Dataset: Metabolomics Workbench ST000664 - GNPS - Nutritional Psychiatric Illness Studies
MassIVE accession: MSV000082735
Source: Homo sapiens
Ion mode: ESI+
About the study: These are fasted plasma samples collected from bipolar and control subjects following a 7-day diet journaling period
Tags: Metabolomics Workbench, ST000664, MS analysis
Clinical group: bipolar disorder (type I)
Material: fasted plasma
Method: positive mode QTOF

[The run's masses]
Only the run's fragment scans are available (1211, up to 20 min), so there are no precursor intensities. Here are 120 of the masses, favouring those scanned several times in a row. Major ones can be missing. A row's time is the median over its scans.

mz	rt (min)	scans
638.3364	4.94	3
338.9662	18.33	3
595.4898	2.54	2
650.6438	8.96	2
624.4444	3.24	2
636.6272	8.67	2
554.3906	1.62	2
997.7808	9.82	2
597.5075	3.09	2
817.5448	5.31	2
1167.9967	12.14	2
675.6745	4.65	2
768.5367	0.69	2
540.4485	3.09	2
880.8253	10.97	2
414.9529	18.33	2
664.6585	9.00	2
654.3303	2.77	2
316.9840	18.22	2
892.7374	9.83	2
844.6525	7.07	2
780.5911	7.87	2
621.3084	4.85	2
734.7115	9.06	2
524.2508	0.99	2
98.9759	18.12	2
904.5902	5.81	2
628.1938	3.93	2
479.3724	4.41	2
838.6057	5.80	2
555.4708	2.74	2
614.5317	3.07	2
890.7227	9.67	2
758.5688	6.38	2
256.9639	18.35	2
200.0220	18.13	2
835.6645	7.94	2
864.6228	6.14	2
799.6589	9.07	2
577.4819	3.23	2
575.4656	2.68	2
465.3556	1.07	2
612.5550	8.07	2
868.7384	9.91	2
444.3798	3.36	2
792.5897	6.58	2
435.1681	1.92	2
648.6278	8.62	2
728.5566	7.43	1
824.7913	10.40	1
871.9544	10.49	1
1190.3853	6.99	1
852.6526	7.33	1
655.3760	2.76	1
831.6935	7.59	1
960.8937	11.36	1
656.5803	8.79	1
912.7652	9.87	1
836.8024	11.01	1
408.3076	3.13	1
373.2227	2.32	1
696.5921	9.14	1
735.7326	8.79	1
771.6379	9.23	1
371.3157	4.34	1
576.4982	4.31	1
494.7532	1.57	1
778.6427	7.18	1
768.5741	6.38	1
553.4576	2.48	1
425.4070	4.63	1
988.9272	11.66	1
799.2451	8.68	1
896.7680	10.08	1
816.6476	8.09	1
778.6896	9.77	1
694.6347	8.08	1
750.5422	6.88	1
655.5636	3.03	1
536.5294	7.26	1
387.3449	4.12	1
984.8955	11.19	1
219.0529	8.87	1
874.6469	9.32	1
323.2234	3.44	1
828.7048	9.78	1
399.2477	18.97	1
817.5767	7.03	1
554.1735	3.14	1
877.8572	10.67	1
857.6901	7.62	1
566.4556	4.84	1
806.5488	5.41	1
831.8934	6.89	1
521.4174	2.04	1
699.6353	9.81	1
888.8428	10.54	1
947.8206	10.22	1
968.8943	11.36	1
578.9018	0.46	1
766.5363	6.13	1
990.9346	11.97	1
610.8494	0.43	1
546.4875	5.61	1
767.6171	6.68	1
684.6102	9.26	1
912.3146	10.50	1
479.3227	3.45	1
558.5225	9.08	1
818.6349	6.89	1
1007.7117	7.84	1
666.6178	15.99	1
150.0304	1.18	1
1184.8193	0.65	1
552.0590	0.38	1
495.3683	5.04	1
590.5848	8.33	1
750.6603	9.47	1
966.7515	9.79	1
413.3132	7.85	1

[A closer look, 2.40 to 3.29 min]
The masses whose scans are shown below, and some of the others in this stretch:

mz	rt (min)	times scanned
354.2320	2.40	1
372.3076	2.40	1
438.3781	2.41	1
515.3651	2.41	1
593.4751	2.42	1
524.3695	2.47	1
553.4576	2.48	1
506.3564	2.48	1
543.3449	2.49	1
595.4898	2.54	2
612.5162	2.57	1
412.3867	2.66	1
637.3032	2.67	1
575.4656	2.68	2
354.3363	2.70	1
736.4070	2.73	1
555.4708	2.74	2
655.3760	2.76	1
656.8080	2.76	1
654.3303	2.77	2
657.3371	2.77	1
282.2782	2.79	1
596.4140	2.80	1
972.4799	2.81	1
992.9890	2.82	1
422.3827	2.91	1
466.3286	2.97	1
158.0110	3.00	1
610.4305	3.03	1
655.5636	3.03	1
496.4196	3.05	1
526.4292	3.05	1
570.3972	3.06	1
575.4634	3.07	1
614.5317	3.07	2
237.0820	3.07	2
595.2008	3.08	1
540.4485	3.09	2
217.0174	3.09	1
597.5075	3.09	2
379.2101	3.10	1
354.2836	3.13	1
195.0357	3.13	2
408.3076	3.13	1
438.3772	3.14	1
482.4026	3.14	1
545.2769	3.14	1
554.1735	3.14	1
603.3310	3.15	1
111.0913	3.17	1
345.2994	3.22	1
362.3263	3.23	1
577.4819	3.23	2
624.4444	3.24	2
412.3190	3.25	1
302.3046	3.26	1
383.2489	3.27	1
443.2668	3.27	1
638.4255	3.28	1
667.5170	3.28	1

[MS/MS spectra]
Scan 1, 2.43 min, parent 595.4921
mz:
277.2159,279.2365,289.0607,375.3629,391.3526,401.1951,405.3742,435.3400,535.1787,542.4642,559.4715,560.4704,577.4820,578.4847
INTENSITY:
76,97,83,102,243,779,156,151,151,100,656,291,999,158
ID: Likely formula C36H66O6 ([M+H]+, ion C36H67O6+). A better scan would help confirm this.
Structure candidates for C36H66O6 [M+H]+, most likely first:
CCCCCCC(O)CC=CCCCCCCC(C(=O)O)C(=CCC(O)CCCCCC)CCCCCCCC(=O)O 4%
CCCCCCC(O)CC=CCCCCCCC(C(=O)O)C(=CCCCCCCCCO)CCCCCCCC(=O)O 3%
other 93%
Annotated peaks:
277.2159: C18H29O2+
375.3629: C26H47O+
405.3742: C27H49O2+
559.4715: C36H63O4+ (loss of 2 H2O)
577.4820: C36H65O5+ (loss of H2O)

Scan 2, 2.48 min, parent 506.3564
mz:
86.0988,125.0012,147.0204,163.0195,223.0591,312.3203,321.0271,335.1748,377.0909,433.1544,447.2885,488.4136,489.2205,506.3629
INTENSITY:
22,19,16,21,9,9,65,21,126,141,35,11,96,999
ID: Best ion formula, uncertain: C26H53NO6P+.

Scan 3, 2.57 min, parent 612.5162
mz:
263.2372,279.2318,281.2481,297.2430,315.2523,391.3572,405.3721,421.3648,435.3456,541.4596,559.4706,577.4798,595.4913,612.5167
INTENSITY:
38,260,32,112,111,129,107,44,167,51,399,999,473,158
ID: Elutes with scan 1, and the two masses fit one molecule, C36H66O6, as [M+H]+ there and [M+NH4]+ here. So this ion is probably C36H70NO6+.
Annotated peaks:
279.2318: C18H31O2+
297.2430: C18H33O3+
315.2523: C18H35O4+
391.3572: C26H47O2+
405.3721: C27H49O2+
541.4596: C36H61O3+
559.4706: C36H63O4+ (loss of 2 H2O + NH3)
577.4798: C36H65O5+ (loss of H2O + NH3)
595.4913: C36H67O6+ (loss of NH3)
612.5167: C36H70NO6+ precursor

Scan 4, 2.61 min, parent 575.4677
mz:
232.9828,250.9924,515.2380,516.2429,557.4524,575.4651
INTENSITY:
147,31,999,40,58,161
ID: Best ion formula, uncertain: C36H63O5+. A better scan would help confirm this. Much of the strong signal is not assigned to this ion.

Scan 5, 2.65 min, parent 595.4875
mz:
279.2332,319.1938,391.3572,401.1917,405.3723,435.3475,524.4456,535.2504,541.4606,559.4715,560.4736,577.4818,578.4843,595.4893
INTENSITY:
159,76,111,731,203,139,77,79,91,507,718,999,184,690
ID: Likely formula C36H66O6 ([M+H]+, ion C36H67O6+).
Annotated peaks:
279.2332: C18H31O2+
391.3572: C26H47O2+
405.3723: C27H49O2+
435.3475: C27H47O4+
541.4606: C36H61O3+ (loss of 3 H2O)
559.4715: C36H63O4+ (loss of 2 H2O)
577.4818: C36H65O5+ (loss of H2O)
595.4893: C36H67O6+ precursor

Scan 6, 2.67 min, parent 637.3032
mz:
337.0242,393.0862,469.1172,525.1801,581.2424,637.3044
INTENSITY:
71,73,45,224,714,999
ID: Best ion formula, uncertain: C33H51O8P2+. This ion alone may not settle the call.
Annotated peaks:
393.0862: C15H23O8P2+
469.1172: C21H27O8P2+
525.1801: C25H35O8P2+
581.2424: C29H43O8P2+ (loss of C4H8)
637.3044: C33H51O8P2+ precursor

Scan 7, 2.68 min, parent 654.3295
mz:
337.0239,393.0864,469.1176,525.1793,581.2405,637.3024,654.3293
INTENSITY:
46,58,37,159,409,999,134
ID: [M+NH4]+ of C33H50O8P2; best candidate, uncertain: CC(C)(C)c1ccc(OP2(=O)OCC3(CO2)COP(=O)(Oc2ccc(C(C)(C)C)cc2C(C)(C)C)OC3)c(C(C)(C)C)c1.
Structure candidates for C33H50O8P2 [M+NH4]+, most likely first:
CC(C)(C)c1ccc(OP2(=O)OCC3(CO2)COP(=O)(Oc2ccc(C(C)(C)C)cc2C(C)(C)C)OC3)c(C(C)(C)C)c1 63%
other 37%
Annotated peaks:
337.0239: C11H15O8P2+
393.0864: C15H23O8P2+
525.1793: C25H35O8P2+
581.2405: C29H43O8P2+ (loss of C4H11N)
637.3024: C33H51O8P2+ (loss of NH3)
654.3293: C33H54NO8P2+ precursor

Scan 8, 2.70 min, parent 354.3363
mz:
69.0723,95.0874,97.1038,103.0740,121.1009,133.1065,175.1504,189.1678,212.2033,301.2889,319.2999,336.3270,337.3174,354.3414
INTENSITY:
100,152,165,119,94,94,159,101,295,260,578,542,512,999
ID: Precursor loses H2O to 336.3270, H2O + NH3 to 319.2999. By mass alone: 121.1009 C9H13+.

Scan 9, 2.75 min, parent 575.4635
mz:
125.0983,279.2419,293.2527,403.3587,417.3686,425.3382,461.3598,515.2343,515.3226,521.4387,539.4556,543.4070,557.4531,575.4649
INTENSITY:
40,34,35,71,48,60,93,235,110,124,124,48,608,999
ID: Best ion formula, uncertain: C36H63O5+. A better scan would help confirm this.

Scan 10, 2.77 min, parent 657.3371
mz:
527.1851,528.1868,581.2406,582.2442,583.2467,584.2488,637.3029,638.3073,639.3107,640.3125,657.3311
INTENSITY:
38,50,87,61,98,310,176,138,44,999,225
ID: Precursor loses NH3 to 640.3125. Ranked ion formulas (unconfirmed): C39H44F3N4O2+ 0.12.

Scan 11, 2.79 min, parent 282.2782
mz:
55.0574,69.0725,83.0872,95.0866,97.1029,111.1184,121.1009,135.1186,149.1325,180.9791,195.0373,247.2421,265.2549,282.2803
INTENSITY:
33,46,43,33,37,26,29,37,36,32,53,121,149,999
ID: The ion is C18H36NO+. A better scan would help confirm this.

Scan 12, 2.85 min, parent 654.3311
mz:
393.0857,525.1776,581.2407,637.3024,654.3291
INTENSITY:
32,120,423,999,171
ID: [M+NH4]+ of C33H50O8P2; best candidate, uncertain: CC(C)(C)c1ccc(OP2(=O)OCC3(CO2)COP(=O)(Oc2ccc(C(C)(C)C)cc2C(C)(C)C)OC3)c(C(C)(C)C)c1.
Structure candidates for C33H50O8P2 [M+NH4]+, most likely first:
CC(C)(C)c1ccc(OP2(=O)OCC3(CO2)COP(=O)(Oc2ccc(C(C)(C)C)cc2C(C)(C)C)OC3)c(C(C)(C)C)c1 63%
other 37%
Annotated peaks:
525.1776: C25H35O8P2+
581.2407: C29H43O8P2+ (loss of C4H11N)
637.3024: C33H51O8P2+ (loss of NH3)
654.3291: C33H54NO8P2+ precursor

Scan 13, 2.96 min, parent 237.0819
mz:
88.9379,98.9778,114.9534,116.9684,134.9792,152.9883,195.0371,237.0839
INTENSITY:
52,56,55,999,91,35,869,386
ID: Reads as inorganic or metal-containing ion.

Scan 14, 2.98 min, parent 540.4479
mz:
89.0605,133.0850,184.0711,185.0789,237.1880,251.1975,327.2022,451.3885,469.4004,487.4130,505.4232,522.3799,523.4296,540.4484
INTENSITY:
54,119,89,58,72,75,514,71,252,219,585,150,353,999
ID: Best ion formula, uncertain: C28H62NO8+. A better scan would help confirm this.

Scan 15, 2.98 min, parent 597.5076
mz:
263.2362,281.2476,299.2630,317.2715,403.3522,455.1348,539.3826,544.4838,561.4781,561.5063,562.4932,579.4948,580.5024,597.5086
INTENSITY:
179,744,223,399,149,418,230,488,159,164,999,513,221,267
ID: Best ion formula, uncertain: C36H69O6+.

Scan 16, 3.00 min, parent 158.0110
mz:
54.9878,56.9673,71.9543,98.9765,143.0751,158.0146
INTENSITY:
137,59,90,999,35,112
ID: Reads as inorganic or metal-containing ion.

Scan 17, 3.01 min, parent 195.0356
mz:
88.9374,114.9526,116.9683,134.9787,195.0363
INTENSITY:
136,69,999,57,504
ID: Reads as inorganic or metal-containing ion.

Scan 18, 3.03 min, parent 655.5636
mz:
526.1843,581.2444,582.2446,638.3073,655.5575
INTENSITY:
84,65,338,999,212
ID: Best ion formula, uncertain: C38H75N2O6+. This ion alone may not settle the call. Much of the strong signal is not assigned to this ion.

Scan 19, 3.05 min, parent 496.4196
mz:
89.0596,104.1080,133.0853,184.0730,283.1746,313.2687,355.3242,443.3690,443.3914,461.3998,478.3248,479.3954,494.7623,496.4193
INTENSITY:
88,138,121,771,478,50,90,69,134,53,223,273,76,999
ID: Precursor loses NH3 to 479.3954. By mass alone: 104.1080 C5H14NO+, 89.0596 C4H9O2+.

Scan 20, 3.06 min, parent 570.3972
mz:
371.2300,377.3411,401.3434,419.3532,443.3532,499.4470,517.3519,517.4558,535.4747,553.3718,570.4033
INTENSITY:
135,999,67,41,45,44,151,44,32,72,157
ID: [M+NH4]+ of C31H52O8; a weak lead is CCCCCCCCCCCCCCCCCCCc1cc(O)cc(OC2OC(C(=O)O)C(O)C(O)C2O)c1 or something close to it.
Annotated peaks:
371.2300: C19H33NO6+•
377.3411: C25H45O2+
401.3434: C27H45O2+
419.3532: C27H47O3+
443.3532: C29H47O3+
517.3519: C31H49O6+ (loss of 2 H2O + NH3)
553.3718: C31H53O8+ (loss of NH3)
570.4033: C31H56NO8+ precursor

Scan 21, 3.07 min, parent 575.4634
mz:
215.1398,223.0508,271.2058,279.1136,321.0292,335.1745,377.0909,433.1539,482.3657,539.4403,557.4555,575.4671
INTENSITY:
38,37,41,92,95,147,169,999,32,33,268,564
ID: Best ion formula, uncertain: C36H63O5+. A better scan would help confirm this. Much of the strong signal is not assigned to this ion.

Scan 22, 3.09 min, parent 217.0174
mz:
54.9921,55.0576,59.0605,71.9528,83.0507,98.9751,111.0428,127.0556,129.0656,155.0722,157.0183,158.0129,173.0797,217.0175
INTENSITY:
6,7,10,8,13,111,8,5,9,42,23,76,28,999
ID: Reads as iron adduct ion (FeC10H11NO+).

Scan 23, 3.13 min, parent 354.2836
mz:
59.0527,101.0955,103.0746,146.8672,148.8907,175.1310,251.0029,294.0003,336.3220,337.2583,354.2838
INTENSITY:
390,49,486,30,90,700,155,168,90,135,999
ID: Best ion formula, uncertain: C17H40NO6+. A better scan would help confirm this.

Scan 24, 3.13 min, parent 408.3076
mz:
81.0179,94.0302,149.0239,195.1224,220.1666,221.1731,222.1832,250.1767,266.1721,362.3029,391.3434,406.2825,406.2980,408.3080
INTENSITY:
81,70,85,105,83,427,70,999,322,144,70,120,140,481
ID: Best ion formula, uncertain: C24H42NO4+. A better scan would help confirm this. Much of the strong signal is not assigned to this ion.

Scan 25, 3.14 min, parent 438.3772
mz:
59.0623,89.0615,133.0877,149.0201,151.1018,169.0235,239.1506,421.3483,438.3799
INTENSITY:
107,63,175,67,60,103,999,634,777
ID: Likely formula C23H48O6 ([M+NH4]+, ion C23H52NO6+). A better scan would help confirm this.
Structure candidates for C23H48O6 [M+NH4]+, most likely first:
2-[2-[2-[2-(2-tridecoxyethoxy)ethoxy]ethoxy]ethoxy]ethanol, CCCCCCCCCCCCCOCCOCCOCCOCCOCCO 34%
other 66%
Annotated peaks:
239.1506: C10H23O6+
438.3799: C23H52NO6+ precursor

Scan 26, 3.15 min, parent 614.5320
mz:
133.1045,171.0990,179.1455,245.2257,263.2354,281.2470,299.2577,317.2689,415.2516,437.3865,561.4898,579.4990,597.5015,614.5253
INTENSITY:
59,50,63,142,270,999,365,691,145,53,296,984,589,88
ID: Likely formula C36H68O6 ([M+NH4]+, ion C36H72NO6+).
Annotated peaks:
245.2257: C18H29+
281.2470: C18H33O2+
299.2577: C18H35O3+
317.2689: C18H37O4+
561.4898: C36H65O4+ (loss of 2 H2O + NH3)
579.4990: C36H67O5+ (loss of H2O + NH3)

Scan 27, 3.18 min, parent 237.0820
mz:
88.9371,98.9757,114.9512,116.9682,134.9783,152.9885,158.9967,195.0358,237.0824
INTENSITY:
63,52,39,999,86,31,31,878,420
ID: Reads as inorganic or metal-containing ion.

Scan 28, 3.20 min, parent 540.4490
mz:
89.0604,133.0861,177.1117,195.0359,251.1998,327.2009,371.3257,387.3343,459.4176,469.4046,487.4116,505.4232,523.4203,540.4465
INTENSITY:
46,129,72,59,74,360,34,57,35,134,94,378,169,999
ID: Best ion formula, uncertain: C28H62NO8+. A better scan would help confirm this.
Structure candidates for C28H58O8 [M+NH4]+, most likely first:
CCCCCCCCCCCCCCOCCOCCOCCOCCOCCOCCOCCO 25%
other 75%
Annotated peaks:
251.1998: C16H27O2+
327.2009: C14H31O8+
523.4203: C28H59O8+ (loss of NH3)
540.4465: C28H62NO8+ precursor

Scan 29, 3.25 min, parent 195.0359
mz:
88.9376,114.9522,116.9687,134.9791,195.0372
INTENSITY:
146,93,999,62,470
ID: Reads as inorganic or metal-containing ion.

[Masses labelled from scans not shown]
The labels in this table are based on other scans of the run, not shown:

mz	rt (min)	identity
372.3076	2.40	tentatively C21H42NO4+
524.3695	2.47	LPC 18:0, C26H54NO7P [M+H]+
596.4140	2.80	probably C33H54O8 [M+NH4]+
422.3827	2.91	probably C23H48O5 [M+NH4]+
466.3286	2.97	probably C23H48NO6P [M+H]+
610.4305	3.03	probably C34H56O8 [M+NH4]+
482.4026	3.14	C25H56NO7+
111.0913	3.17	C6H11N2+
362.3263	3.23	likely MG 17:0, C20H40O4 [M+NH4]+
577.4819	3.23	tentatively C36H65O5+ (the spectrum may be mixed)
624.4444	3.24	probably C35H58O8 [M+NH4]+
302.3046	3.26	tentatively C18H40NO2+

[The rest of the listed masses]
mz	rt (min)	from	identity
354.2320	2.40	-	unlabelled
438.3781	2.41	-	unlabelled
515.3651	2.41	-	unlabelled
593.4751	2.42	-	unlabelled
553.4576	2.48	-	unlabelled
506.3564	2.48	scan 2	tentatively C26H53NO6P+
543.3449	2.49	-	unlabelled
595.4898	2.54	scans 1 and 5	probably C36H66O6 [M+H]+
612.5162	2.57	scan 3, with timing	probably [M+NH4]+ of the molecule that gives 595.4898 (C36H66O6)
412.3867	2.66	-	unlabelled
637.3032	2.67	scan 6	tentatively C33H51O8P2+
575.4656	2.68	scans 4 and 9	tentatively C36H63O5+ (the spectrum may be mixed)
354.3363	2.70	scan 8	unlabelled
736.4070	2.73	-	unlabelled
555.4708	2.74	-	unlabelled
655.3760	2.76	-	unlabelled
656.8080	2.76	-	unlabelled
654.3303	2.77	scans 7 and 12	tentatively CC(C)(C)c1ccc(OP2(=O)OCC3(CO2)COP(=O)(Oc2ccc(C(C)(C)C)cc2C(C)(C)C)OC3)c(C(C)(C)C)c1, C33H50O8P2 [M+NH4]+, usually a lab contaminant
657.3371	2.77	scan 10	unlabelled
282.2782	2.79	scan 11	probably C18H36NO+
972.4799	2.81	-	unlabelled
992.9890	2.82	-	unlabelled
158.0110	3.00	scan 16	probably an inorganic or metal-containing ion
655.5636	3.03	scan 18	tentatively C38H75N2O6+ (the spectrum may be mixed)
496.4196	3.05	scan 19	unlabelled
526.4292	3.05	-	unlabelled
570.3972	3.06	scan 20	tentatively CCCCCCCCCCCCCCCCCCCc1cc(O)cc(OC2OC(C(=O)O)C(O)C(O)C2O)c1 or an isomer, C31H52O8 [M+NH4]+
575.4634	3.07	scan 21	tentatively C36H63O5+ (the spectrum may be mixed)
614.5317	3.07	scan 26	probably C36H68O6 [M+NH4]+
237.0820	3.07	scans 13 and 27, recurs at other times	probably an inorganic or metal-containing ion (perhaps background, or a peak's tail)
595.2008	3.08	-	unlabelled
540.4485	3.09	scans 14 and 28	tentatively C28H62NO8+
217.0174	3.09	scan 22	probably an iron adduct ion
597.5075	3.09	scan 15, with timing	probably [M+H]+ of the molecule that gives 614.5317 (C36H68O6)
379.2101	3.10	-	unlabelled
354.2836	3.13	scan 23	tentatively C17H40NO6+
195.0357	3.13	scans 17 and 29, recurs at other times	probably an inorganic or metal-containing ion (perhaps background, or a peak's tail)
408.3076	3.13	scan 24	tentatively C24H42NO4+ (the spectrum may be mixed)
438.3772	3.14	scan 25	probably C23H48O6 [M+NH4]+
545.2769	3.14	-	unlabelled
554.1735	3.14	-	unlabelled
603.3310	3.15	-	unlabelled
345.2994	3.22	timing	probably [M+H]+ of the molecule that gives 362.3263 (likely MG 17:0)
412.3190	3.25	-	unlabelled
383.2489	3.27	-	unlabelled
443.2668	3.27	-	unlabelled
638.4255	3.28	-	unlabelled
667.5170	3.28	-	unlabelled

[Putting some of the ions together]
- At 2.54 min, 2 masses probably come from one molecule, C36H66O6: 595.4898 [M+H]+ and 612.5162 [M+NH4]+.
- At 3.07 min, 2 masses probably come from one molecule, C36H68O6: 614.5317 [M+NH4]+ and 597.5075 [M+H]+.
- At 3.23 min, 2 masses probably come from one molecule, likely MG 17:0 (C20H40O4): 362.3263 [M+NH4]+ and 345.2994 [M+H]+.